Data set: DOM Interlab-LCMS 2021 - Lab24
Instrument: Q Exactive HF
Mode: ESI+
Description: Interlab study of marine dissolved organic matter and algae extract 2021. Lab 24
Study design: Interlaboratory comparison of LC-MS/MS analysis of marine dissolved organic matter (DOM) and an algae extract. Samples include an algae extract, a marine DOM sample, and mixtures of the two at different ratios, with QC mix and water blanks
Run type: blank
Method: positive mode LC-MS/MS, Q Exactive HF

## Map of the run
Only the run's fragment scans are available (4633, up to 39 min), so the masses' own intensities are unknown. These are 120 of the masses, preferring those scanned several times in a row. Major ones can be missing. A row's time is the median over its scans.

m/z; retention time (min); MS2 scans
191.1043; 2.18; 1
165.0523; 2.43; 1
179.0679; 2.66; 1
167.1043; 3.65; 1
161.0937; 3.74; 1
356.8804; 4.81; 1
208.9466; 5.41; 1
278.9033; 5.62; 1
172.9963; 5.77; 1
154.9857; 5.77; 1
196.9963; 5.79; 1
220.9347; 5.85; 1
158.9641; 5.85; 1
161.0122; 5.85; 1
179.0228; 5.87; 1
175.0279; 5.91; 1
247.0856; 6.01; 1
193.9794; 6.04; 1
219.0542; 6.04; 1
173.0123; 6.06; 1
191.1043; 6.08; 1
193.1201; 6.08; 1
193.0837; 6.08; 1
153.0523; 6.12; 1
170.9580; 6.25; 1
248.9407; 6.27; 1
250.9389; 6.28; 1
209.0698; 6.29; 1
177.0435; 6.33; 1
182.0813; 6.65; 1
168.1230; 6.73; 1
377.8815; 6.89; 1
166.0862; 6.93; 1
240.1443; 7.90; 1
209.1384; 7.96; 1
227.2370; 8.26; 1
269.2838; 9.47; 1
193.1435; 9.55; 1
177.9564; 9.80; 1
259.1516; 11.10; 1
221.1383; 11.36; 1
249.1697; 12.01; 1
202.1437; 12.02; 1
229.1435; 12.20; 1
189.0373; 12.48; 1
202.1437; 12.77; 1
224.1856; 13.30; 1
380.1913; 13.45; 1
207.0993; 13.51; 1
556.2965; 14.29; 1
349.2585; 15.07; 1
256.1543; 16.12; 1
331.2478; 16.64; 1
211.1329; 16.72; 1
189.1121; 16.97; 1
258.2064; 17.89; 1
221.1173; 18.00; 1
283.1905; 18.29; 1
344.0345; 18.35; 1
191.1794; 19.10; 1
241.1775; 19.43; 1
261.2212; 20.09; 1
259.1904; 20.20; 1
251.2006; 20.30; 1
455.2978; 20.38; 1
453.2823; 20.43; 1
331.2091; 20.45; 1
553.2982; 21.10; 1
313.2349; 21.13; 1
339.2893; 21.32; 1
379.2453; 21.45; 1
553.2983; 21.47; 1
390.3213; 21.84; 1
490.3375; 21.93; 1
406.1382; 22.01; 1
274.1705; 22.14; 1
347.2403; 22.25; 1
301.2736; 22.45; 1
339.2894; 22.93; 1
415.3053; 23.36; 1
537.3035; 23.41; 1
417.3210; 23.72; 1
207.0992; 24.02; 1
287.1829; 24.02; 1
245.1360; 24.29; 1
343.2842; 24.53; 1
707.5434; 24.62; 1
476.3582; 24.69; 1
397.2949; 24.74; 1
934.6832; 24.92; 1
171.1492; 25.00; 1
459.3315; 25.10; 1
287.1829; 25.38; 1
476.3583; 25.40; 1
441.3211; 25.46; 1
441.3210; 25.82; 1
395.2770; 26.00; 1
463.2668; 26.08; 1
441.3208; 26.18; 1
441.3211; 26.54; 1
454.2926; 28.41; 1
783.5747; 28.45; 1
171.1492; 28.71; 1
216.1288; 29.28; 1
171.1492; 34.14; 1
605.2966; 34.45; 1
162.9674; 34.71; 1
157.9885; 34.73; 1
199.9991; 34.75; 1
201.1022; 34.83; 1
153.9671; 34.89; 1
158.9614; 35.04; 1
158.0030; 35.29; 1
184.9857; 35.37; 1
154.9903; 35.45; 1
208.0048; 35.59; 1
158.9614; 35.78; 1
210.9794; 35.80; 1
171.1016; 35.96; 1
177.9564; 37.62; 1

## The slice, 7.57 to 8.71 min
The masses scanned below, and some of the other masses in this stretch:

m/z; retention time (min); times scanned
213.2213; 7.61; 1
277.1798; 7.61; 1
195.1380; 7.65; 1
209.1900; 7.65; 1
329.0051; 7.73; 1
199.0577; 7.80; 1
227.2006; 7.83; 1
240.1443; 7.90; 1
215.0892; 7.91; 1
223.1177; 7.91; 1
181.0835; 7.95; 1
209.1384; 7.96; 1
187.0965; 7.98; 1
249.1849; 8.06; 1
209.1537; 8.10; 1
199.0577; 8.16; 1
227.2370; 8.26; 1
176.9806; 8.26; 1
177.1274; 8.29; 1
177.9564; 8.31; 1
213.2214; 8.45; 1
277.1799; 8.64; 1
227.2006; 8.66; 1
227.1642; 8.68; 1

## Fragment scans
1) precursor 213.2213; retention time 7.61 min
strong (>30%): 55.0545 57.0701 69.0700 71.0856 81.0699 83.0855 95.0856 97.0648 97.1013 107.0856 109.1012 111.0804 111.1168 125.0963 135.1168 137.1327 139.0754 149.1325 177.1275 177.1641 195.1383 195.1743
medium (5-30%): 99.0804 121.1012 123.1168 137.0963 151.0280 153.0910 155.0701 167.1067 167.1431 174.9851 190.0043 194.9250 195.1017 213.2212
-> Ion C14H29O+, likely [M+H]+ of C14H28O; structure open.

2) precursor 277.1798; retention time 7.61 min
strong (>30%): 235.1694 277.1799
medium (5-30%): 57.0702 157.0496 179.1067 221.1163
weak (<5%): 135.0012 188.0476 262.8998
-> Ion C17H25O3+, likely [M+H]+ of C17H24O3; structure open. (p = 0.79).
Peak assignments:
  m/z 57.0702 C4H9+
  m/z 179.1067 C11H15O2+
  m/z 235.1694 C15H23O2+
  m/z 277.1799 precursor
Possible structures for C17H24O3 [M+H]+ (probability):
  (2,6-ditert-butyl-4-formylphenyl) acetate, CC(=O)Oc1c(C(C)(C)C)cc(C=O)cc1C(C)(C)C, p=0.21
  (2,4-ditert-butyl-6-formylphenyl) acetate, CC(=O)Oc1c(C=O)cc(C(C)(C)C)cc1C(C)(C)C, p=0.05
  (3,6-ditert-butyl-2-formylphenyl) acetate, CC(=O)Oc1c(C(C)(C)C)ccc(C(C)(C)C)c1C=O, p=0.03
  CC(=O)OC=C1C=C(C(C)(C)C)C(=O)C(C(C)(C)C)=C1, p=0.03
  none of these, p=0.68

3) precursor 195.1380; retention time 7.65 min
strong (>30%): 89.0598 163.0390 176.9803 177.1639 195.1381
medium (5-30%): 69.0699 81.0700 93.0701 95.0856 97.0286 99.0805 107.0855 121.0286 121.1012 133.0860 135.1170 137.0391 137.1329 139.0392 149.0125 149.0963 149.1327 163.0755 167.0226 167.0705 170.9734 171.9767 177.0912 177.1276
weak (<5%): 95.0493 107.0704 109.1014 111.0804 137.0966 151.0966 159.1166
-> Ion C12H19O2+, likely [M+H]+ of C12H18O2; structure open.

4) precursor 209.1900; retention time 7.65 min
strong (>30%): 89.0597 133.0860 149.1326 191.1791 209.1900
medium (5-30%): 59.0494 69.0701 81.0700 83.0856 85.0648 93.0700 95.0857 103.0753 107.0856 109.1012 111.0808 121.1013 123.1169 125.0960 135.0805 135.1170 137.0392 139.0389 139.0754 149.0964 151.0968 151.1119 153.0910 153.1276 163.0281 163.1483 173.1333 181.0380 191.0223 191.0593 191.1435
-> Composition C14H25O+; not identified further. (p = 0.99).
Peak assignments:
  m/z 59.0494 C3H7O+
  m/z 69.0701 C5H9+
  m/z 81.0700 C6H9+
  m/z 83.0856 C6H11+
  m/z 85.0648 C5H9O+
  m/z 93.0700 C7H9+
  m/z 95.0857 C7H11+
  m/z 107.0856 C8H11+
  m/z 109.1012 C8H13+
  m/z 111.0808 C7H11O+
  m/z 121.1013 C9H13+
  m/z 123.1169 C9H15+
  m/z 125.0960 C8H13O+
  m/z 135.1170 C10H15+
  m/z 149.1326 C11H17+
  m/z 151.1119 C10H15O+
  m/z 153.1276 C10H17O+
  m/z 163.1483 C12H19+
  m/z 191.1791 C14H23+
  m/z 209.1900 precursor

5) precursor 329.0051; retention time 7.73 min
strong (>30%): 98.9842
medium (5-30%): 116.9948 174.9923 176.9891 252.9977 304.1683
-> Best ion formula, uncertain: C9H19Cl3O4P+. The selected precursor is its M+2 isotope peak. (p = 0.86)

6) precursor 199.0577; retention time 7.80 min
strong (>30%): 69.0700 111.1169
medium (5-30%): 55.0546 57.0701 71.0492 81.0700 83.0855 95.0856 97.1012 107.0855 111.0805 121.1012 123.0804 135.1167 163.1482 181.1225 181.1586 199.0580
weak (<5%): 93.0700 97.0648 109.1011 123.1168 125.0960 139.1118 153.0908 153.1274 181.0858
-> Best ion formula, uncertain: C7H12NaO5+. Much of the strong signal is not assigned to this ion.

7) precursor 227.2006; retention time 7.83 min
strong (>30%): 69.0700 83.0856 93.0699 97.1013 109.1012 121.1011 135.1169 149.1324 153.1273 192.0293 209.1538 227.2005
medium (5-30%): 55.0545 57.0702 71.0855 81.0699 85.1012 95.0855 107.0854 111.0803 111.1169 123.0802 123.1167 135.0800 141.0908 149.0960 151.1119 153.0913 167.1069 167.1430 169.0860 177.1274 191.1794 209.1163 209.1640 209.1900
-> Ion C14H27O2+, likely [M+H]+ of C14H26O2; structure open. (p = 0.84).
Peak assignments:
  m/z 55.0545 C4H7+
  m/z 57.0702 C4H9+
  m/z 69.0700 C5H9+
  m/z 71.0855 C5H11+
  m/z 81.0699 C6H9+
  m/z 83.0856 C6H11+
  m/z 85.1012 C6H13+
  m/z 93.0699 C7H9+
  m/z 95.0855 C7H11+
  m/z 97.1013 C7H13+
  m/z 107.0854 C8H11+
  m/z 109.1012 C8H13+
  m/z 111.0803 C7H11O+
  m/z 111.1169 C8H15+
  m/z 121.1011 C9H13+
  m/z 123.0802 C8H11O+
  m/z 123.1167 C9H15+
  m/z 141.0908 C8H13O2+
  m/z 149.1324 C11H17+
  m/z 153.1273 C10H17O+
  m/z 167.1430 C11H19O+
  m/z 191.1794 C14H23+
  m/z 209.1900 C14H25O+
  m/z 227.2005 precursor

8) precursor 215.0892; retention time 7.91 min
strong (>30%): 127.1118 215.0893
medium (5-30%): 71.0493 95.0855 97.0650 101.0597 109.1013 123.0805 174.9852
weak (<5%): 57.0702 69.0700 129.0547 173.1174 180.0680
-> Ion C8H16NaO5+, likely [M+Na]+ of C8H16O5; structure open. (p = 0.83).
Peak assignments:
  m/z 57.0702 C4H9+
  m/z 69.0700 C5H9+
  m/z 71.0493 C4H7O+
  m/z 95.0855 C7H11+
  m/z 97.0650 C6H9O+
  m/z 101.0597 C5H9O2+
  m/z 123.0805 C8H11O+
  m/z 129.0547 C6H9O3+
  m/z 215.0893 precursor

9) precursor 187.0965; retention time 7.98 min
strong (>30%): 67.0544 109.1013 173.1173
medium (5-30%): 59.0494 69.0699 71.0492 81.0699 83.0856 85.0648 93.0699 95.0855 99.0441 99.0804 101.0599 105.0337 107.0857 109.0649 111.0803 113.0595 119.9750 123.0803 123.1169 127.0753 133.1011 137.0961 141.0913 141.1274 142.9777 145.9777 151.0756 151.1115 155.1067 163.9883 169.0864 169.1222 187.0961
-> Ion C9H15O4+, likely [M+H]+ of C9H14O4; structure open. (p = 0.96).
Peak assignments:
  m/z 59.0494 C3H7O+
  m/z 67.0544 C5H7+
  m/z 69.0699 C5H9+
  m/z 71.0492 C4H7O+
  m/z 81.0699 C6H9+
  m/z 83.0856 C6H11+
  m/z 85.0648 C5H9O+
  m/z 93.0699 C7H9+
  m/z 95.0855 C7H11+
  m/z 99.0441 C5H7O2+
  m/z 99.0804 C6H11O+
  m/z 101.0599 C5H9O2+
  m/z 105.0337 C7H5O+
  m/z 107.0857 C8H11+
  m/z 109.0649 C7H9O+
  m/z 109.1013 C8H13+
  m/z 111.0803 C7H11O+
  m/z 113.0595 C6H9O2+
  m/z 123.0803 C8H11O+
  m/z 127.0753 C7H11O2+
  m/z 141.0913 C8H13O2+
  m/z 151.0756 C9H11O2+
  m/z 169.0864 C9H13O3+
  m/z 187.0961 precursor

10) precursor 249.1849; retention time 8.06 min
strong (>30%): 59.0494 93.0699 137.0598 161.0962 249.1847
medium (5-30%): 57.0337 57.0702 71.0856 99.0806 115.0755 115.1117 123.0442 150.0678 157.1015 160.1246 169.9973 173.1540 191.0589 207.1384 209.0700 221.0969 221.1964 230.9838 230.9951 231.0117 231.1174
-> Ion C16H25O2+, likely [M+H]+ of C16H24O2; structure open. (p = 0.85).
Peak assignments:
  m/z 57.0337 C3H5O+
  m/z 57.0702 C4H9+
  m/z 59.0494 C3H7O+
  m/z 71.0856 C5H11+
  m/z 93.0699 C7H9+
  m/z 99.0806 C6H11O+
  m/z 115.0755 C6H11O2+
  m/z 115.1117 C7H15O+
  m/z 123.0442 C7H7O2+
  m/z 137.0598 C8H9O2+
  m/z 150.0678 C9H10O2+•
  m/z 161.0962 C11H13O+
  m/z 173.1540 C10H21O2+
  m/z 207.1384 C13H19O2+
  m/z 249.1847 precursor

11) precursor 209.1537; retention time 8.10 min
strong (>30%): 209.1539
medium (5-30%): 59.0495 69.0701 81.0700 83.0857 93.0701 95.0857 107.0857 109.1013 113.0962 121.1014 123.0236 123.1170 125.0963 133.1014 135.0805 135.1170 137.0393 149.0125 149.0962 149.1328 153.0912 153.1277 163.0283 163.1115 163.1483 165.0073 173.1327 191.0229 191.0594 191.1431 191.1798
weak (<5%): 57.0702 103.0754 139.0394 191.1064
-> Composition C13H21O2+; not identified further. (p = 1.00).
Peak assignments:
  m/z 57.0702 C4H9+
  m/z 59.0495 C3H7O+
  m/z 69.0701 C5H9+
  m/z 81.0700 C6H9+
  m/z 83.0857 C6H11+
  m/z 93.0701 C7H9+
  m/z 95.0857 C7H11+
  m/z 103.0754 C5H11O2+
  m/z 107.0857 C8H11+
  m/z 109.1013 C8H13+
  m/z 113.0962 C7H13O+
  m/z 121.1014 C9H13+
  m/z 123.1170 C9H15+
  m/z 125.0963 C8H13O+
  m/z 133.1014 C10H13+
  m/z 135.0805 C9H11O+
  m/z 135.1170 C10H15+
  m/z 149.0962 C10H13O+
  m/z 149.1328 C11H17+
  m/z 153.0912 C9H13O2+
  m/z 153.1277 C10H17O+
  m/z 163.1115 C11H15O+
  m/z 163.1483 C12H19+
  m/z 173.1327 C13H17+
  m/z 191.1431 C13H19O+
  m/z 209.1539 precursor

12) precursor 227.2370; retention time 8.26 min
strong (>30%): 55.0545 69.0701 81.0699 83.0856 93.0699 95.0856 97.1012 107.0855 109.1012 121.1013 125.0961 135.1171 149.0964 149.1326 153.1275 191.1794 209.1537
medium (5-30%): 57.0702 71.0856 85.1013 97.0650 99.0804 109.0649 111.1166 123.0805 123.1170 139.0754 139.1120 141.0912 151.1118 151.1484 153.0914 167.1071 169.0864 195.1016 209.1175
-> Best ion formula, uncertain: C15H31O+.

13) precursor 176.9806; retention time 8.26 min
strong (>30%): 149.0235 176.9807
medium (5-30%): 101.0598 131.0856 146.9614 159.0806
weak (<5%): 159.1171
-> No confident formula. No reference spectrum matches.

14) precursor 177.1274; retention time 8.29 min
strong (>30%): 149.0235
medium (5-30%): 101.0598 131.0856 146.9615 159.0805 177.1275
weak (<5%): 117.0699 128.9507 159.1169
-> Best ion formula, uncertain: C12H17O+. This spectrum alone may not be enough to confirm it. Much of the strong signal is not assigned to this ion.

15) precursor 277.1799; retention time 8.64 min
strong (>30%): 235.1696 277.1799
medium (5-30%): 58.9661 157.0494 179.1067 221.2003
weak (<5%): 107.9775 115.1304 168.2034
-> Composition C17H25O3+; not identified further. (p = 0.92).
Peak assignments:
  m/z 179.1067 C11H15O2+
  m/z 235.1696 C15H23O2+
  m/z 277.1799 precursor

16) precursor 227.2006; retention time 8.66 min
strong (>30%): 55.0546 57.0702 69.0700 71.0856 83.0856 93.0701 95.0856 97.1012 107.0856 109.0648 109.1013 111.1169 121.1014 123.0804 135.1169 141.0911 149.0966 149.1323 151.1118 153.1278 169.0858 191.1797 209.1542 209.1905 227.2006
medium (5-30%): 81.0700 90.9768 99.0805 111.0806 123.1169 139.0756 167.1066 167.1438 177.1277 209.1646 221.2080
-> Ion C14H27O2+, likely [M+H]+ of C14H26O2; structure open. (p = 0.85).
Peak assignments:
  m/z 55.0546 C4H7+
  m/z 57.0702 C4H9+
  m/z 69.0700 C5H9+
  m/z 71.0856 C5H11+
  m/z 81.0700 C6H9+
  m/z 83.0856 C6H11+
  m/z 93.0701 C7H9+
  m/z 95.0856 C7H11+
  m/z 97.1012 C7H13+
  m/z 99.0805 C6H11O+
  m/z 107.0856 C8H11+
  m/z 109.0648 C7H9O+
  m/z 109.1013 C8H13+
  m/z 111.0806 C7H11O+
  m/z 111.1169 C8H15+
  m/z 121.1014 C9H13+
  m/z 123.0804 C8H11O+
  m/z 123.1169 C9H15+
  m/z 141.0911 C8H13O2+
  m/z 149.1323 C11H17+
  m/z 153.1278 C10H17O+
  m/z 167.1438 C11H19O+
  m/z 191.1797 C14H23+
  m/z 209.1905 C14H25O+
  m/z 227.2006 precursor

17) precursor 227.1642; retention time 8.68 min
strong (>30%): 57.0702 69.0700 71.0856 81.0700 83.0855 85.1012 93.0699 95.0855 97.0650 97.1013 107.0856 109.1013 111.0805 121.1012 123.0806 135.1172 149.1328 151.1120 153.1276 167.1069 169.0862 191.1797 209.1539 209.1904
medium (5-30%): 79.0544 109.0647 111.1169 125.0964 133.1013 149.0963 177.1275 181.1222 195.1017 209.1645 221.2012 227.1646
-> Ion C13H23O3+, likely [M+H]+ of C13H22O3; structure open. (p = 0.89).
Peak assignments:
  m/z 57.0702 C4H9+
  m/z 69.0700 C5H9+
  m/z 71.0856 C5H11+
  m/z 79.0544 C6H7+
  m/z 81.0700 C6H9+
  m/z 83.0855 C6H11+
  m/z 85.1012 C6H13+
  m/z 93.0699 C7H9+
  m/z 95.0855 C7H11+
  m/z 97.0650 C6H9O+
  m/z 97.1013 C7H13+
  m/z 107.0856 C8H11+
  m/z 109.0647 C7H9O+
  m/z 109.1013 C8H13+
  m/z 111.0805 C7H11O+
  m/z 111.1169 C8H15+
  m/z 121.1012 C9H13+
  m/z 123.0806 C8H11O+
  m/z 125.0964 C8H13O+
  m/z 133.1013 C10H13+
  m/z 135.1172 C10H15+
  m/z 149.0963 C10H13O+
  m/z 149.1328 C11H17+
  m/z 151.1120 C10H15O+
  m/z 153.1276 C10H17O+
  m/z 167.1069 C10H15O2+
  m/z 169.0862 C9H13O3+
  m/z 177.1275 C12H17O+
  m/z 181.1222 C11H17O2+
  m/z 209.1539 C13H21O2+
  m/z 227.1646 precursor

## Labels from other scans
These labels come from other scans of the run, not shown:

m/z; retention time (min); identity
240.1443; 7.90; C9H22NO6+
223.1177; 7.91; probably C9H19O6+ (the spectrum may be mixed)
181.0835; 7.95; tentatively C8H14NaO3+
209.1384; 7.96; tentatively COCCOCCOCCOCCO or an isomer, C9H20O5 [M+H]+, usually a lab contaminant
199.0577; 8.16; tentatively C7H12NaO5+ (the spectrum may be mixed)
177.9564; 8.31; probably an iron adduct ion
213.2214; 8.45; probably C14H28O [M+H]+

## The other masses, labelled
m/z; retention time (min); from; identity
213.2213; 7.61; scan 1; probably C14H28O [M+H]+
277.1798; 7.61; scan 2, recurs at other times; probably C17H24O3 [M+H]+ (perhaps background, or a peak's tail)
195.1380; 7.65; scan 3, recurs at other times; probably C12H18O2 [M+H]+ (perhaps background, or a peak's tail)
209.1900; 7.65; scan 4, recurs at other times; C14H25O+ (perhaps background, or a peak's tail)
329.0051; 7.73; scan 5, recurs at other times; perhaps an isotope peak of C9H19Cl3O4P+ (perhaps background, or a peak's tail)
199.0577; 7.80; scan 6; tentatively C7H12NaO5+ (the spectrum may be mixed)
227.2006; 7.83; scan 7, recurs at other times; probably C14H26O2 [M+H]+ (perhaps background, or a peak's tail)
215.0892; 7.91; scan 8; probably C8H16O5 [M+Na]+
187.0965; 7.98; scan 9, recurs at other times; probably C9H14O4 [M+H]+ (perhaps background, or a peak's tail)
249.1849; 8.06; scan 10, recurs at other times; probably C16H24O2 [M+H]+ (perhaps background, or a peak's tail)
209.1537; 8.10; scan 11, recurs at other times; C13H21O2+ (perhaps background, or a peak's tail)
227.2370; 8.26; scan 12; tentatively C15H31O+
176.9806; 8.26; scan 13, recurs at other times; unknown (perhaps background, or a peak's tail)
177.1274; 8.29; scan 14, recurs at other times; tentatively C12H17O+ (the spectrum may be mixed) (perhaps background, or a peak's tail)
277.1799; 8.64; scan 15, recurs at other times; C17H25O3+ (perhaps background, or a peak's tail)
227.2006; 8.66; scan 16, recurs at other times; probably C14H26O2 [M+H]+ (perhaps background, or a peak's tail)
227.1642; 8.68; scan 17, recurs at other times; probably C13H22O3 [M+H]+ (perhaps background, or a peak's tail)